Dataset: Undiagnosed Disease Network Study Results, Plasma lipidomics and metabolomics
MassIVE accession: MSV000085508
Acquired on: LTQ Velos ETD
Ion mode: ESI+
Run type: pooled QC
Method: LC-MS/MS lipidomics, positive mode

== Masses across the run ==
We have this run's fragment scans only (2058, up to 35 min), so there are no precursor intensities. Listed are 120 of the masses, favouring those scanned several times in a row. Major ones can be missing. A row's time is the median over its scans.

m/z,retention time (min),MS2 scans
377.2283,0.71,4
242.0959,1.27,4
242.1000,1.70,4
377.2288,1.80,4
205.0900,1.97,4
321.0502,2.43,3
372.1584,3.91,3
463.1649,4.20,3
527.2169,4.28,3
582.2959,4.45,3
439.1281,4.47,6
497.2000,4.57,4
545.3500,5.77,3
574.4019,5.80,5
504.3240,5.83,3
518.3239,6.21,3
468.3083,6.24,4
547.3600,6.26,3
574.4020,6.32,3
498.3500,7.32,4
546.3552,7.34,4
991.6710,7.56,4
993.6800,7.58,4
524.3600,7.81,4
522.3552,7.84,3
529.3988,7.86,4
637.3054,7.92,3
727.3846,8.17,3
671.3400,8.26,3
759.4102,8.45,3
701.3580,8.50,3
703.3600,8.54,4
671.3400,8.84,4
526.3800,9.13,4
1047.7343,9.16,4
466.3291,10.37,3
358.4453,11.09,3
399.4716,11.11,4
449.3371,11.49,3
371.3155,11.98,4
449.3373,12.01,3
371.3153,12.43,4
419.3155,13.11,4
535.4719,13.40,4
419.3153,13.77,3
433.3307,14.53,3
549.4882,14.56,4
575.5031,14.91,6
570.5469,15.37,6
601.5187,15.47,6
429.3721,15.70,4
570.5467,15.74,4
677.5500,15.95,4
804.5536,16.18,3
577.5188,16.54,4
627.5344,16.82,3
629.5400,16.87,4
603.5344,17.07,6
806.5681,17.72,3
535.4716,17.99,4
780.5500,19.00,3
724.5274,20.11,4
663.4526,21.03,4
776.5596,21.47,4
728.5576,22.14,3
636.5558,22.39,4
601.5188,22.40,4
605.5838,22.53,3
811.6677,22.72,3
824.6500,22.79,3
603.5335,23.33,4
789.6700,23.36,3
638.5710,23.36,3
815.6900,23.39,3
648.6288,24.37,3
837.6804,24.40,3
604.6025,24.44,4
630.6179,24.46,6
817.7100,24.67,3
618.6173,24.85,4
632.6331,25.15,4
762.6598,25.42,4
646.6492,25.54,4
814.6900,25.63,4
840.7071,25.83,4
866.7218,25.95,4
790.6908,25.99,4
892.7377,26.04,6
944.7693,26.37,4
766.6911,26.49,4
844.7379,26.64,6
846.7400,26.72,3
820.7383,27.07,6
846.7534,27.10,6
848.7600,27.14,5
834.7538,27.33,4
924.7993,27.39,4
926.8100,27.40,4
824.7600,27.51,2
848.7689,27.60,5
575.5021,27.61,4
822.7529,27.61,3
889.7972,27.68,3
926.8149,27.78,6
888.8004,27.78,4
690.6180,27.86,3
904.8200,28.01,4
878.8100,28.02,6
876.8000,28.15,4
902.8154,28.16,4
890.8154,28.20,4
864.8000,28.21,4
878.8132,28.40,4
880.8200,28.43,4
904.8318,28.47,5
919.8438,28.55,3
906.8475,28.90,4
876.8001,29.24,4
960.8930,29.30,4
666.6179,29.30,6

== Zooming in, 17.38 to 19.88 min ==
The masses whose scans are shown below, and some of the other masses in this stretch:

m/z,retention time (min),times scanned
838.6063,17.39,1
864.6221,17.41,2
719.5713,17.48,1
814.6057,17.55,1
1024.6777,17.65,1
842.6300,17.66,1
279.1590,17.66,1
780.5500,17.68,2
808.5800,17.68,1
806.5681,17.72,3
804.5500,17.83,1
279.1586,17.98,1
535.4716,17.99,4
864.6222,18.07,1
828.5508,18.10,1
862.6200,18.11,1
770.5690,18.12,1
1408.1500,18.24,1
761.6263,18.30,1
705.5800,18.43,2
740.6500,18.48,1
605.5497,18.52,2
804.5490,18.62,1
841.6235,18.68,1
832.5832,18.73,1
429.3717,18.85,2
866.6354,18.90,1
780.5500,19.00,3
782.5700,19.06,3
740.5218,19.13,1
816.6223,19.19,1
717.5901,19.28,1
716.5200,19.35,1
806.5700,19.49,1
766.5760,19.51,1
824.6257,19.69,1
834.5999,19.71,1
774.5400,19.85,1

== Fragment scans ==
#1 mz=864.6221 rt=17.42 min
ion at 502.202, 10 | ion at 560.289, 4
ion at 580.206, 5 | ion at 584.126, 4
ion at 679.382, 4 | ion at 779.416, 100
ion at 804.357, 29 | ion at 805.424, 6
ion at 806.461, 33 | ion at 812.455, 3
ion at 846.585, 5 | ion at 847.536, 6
Tentative composition C46H90NO11S+. This scan alone may not settle the call. Much of the strong signal is not assigned to this ion.

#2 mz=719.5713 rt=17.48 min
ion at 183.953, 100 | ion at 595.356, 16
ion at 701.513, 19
Tentative composition C39H80N2O7P+. This scan alone may not settle the call.

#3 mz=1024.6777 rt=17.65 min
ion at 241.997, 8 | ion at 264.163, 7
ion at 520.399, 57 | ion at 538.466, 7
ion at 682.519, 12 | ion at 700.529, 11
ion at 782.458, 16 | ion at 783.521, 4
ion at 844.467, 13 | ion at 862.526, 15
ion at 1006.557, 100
Tentative composition C52H98NO18+. This scan alone may not settle the call. Much of the strong signal is not assigned to this ion.

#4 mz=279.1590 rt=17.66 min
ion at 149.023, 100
Ion C16H23O4+, likely [M+H]+ of C16H22O4; structure open. (p = 0.83). Class: Benzene and substituted derivatives. This scan alone may not settle the call.
Chance of each structure for C16H22O4 [M+H]+: Dibutyl phthalate, CCCCOC(=O)c1ccccc1C(=O)OCCCC (0.25); Diisobutyl phthalate, CC(C)COC(=O)c1ccccc1C(=O)OCC(C)C (0.05); Octyl hydrogen phthalate, CCCCCCCCOC(=O)c1ccccc1C(=O)O (0.04); something else (0.66)

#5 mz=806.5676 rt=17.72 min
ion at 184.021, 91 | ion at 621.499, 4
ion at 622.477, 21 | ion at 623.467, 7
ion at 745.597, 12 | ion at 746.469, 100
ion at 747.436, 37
Tentative composition C46H81NO8P+. This scan alone may not settle the call. Much of the strong signal is not assigned to this ion.

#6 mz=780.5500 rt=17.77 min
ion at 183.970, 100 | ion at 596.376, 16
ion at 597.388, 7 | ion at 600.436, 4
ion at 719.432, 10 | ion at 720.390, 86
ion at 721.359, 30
Tentative composition C44H79NO8P+. Much of the strong signal is not assigned to this ion.

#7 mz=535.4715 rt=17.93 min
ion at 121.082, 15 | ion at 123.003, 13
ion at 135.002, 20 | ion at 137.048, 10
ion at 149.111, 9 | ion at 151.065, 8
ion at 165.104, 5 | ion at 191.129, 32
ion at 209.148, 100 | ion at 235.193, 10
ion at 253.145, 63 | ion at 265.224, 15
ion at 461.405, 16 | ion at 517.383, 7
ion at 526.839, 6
Ion formula C34H63O4+; adduct and structure open. This scan alone may not settle the call. Much of the strong signal is not assigned to this ion.

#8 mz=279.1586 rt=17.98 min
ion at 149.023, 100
Likely Dibutyl phthalate, CCCCOC(=O)c1ccccc1C(=O)OCCCC or a close isomer (C16H22O4, [M+H]+). (p = 0.71) Class: Benzene and substituted derivatives. This scan alone may not settle the call.

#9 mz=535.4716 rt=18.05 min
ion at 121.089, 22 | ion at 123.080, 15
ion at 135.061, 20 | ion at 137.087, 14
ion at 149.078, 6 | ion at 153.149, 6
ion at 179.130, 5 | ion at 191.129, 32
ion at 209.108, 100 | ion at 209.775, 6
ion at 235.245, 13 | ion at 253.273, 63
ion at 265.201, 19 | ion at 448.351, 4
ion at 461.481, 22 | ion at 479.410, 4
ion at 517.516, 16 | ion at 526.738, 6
Tentative composition C34H63O4+. This scan alone may not settle the call. Much of the strong signal is not assigned to this ion.

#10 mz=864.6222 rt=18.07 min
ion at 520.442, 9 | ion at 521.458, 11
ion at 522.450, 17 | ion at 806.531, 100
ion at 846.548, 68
Tentative composition C46H88NO13+. The selected precursor is its M+2 isotope peak.

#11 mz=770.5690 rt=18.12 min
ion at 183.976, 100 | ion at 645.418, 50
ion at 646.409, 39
Tentative composition C43H81NO8P+. This scan alone may not settle the call.

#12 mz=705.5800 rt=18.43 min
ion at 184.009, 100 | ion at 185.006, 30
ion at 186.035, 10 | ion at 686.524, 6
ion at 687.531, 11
Tentative composition C40H82O7P+. This scan alone may not settle the call.

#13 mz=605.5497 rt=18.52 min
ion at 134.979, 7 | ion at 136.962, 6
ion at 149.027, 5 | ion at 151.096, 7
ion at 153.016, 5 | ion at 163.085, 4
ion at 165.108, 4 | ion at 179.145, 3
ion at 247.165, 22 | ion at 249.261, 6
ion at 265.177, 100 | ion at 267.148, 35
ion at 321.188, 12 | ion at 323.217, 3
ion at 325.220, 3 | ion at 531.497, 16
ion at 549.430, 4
Tentative composition C39H73O4+. Much of the strong signal is not assigned to this ion.

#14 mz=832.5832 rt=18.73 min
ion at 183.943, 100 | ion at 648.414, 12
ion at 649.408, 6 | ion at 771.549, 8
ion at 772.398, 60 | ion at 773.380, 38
Tentative composition C48H83NO8P+. This scan alone may not settle the call. Much of the strong signal is not assigned to this ion.

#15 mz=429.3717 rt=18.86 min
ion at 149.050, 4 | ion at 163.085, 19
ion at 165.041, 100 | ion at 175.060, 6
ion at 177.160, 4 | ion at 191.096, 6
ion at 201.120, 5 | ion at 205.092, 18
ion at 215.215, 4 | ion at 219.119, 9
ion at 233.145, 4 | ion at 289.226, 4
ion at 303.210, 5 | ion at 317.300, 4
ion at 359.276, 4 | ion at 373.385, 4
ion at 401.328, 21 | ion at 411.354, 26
Ion formula C29H49O2+; adduct and structure open. This scan alone may not settle the call. Much of the strong signal is not assigned to this ion.

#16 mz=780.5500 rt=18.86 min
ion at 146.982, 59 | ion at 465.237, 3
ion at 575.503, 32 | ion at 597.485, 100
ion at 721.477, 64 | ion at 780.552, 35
Precursor loses C3H9N to 721.477. Ion C42H80NNaO8P+, likely [M+Na]+ of C42H80NO8P; structure open. (p = 0.83) Class: Glycerophospholipids.

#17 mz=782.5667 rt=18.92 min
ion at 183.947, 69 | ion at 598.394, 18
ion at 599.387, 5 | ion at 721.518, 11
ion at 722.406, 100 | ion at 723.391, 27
Tentative composition C44H81NO8P+. This scan alone may not settle the call. Much of the strong signal is not assigned to this ion.

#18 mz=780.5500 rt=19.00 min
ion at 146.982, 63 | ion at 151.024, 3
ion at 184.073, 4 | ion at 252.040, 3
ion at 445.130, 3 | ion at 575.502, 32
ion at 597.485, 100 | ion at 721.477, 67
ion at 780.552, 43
Precursor loses C3H9N to 721.477. Assigned product ions: 721.477 C39H71NaO8P+, 146.982 C2H5NaO4P+. Ion C42H80NNaO8P+, likely [M+Na]+ of C42H80NO8P; structure open. (p = 0.82) Class: Glycerophospholipids.

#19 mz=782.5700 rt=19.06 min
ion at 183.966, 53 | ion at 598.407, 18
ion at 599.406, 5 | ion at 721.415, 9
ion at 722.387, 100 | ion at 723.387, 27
Tentative composition C44H81NO8P+. This scan alone may not settle the call. Much of the strong signal is not assigned to this ion.

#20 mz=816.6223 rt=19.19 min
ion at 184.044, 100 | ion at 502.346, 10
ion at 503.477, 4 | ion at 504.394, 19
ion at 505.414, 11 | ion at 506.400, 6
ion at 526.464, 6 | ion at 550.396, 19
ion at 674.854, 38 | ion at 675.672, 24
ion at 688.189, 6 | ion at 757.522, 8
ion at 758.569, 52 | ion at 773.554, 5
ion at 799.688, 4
Tentative composition C44H87N3O8P+. This ion alone may not settle the call.

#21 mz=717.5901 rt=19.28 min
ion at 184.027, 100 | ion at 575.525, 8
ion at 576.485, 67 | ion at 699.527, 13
Tentative composition C40H82N2O6P+.

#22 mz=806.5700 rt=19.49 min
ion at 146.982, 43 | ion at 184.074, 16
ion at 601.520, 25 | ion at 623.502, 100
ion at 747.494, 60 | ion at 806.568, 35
Peaks explained: 747.494 C41H73NaO8P+, 146.982 C2H5NaO4P+. Likely the lipid PC 36:3 (C44H82NO8P, [M+Na]+). (p = 0.84)

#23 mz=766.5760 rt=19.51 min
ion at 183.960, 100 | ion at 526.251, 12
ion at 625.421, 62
Tentative composition C44H81NO7P+. This scan alone may not settle the call. Much of the strong signal is not assigned to this ion.

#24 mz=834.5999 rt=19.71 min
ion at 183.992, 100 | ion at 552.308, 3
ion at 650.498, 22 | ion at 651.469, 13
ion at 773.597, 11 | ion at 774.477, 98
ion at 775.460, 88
Tentative composition C48H85NO8P+. This scan alone may not settle the call. Much of the strong signal is not assigned to this ion.

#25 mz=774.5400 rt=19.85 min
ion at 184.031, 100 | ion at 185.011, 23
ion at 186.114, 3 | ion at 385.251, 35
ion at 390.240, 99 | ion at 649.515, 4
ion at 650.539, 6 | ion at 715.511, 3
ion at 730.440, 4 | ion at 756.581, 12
Tentative composition C45H77NO7P+. This scan alone may not settle the call. (p = 0.68)

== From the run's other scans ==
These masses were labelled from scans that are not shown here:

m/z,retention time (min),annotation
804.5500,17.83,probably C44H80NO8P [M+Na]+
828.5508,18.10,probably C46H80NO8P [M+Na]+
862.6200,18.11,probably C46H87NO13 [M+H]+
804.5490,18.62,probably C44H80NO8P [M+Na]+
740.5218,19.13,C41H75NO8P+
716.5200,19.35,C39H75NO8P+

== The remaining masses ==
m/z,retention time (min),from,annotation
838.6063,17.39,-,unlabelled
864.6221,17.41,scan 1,tentatively C46H90NO11S+ (the spectrum may be mixed)
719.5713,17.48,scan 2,tentatively C39H80N2O7P+
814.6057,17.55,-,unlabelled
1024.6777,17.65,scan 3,tentatively C52H98NO18+ (the spectrum may be mixed)
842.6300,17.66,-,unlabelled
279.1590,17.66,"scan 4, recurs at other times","probably C16H22O4 [M+H]+ (perhaps background, or a peak's tail)"
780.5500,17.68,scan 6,tentatively C44H79NO8P+ (the spectrum may be mixed)
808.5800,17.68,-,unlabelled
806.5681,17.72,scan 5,tentatively C46H81NO8P+ (the spectrum may be mixed)
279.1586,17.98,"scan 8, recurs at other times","likely Dibutyl phthalate or an isomer, C16H22O4 [M+H]+, usually a lab contaminant (perhaps background, or a peak's tail)"
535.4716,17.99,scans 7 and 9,probably C34H63O4+ (the spectrum may be mixed)
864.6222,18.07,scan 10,perhaps an isotope peak of C46H88NO13+
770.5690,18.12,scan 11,tentatively C43H81NO8P+
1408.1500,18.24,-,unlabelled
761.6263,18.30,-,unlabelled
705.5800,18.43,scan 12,tentatively C40H82O7P+
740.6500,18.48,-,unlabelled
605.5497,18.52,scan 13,tentatively C39H73O4+ (the spectrum may be mixed)
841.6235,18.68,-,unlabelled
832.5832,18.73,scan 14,tentatively C48H83NO8P+ (the spectrum may be mixed)
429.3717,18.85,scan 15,probably C29H49O2+ (the spectrum may be mixed)
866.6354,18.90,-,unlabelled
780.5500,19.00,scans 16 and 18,probably C42H80NO8P [M+Na]+
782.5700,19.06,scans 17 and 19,tentatively C44H81NO8P+ (the spectrum may be mixed)
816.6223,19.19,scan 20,tentatively C44H87N3O8P+
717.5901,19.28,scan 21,tentatively C40H82N2O6P+
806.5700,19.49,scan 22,"likely PC 36:3, C44H82NO8P [M+Na]+"
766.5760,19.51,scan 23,tentatively C44H81NO7P+ (the spectrum may be mixed)
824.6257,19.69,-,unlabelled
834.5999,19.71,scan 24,tentatively C48H85NO8P+ (the spectrum may be mixed)
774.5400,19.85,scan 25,tentatively C45H77NO7P+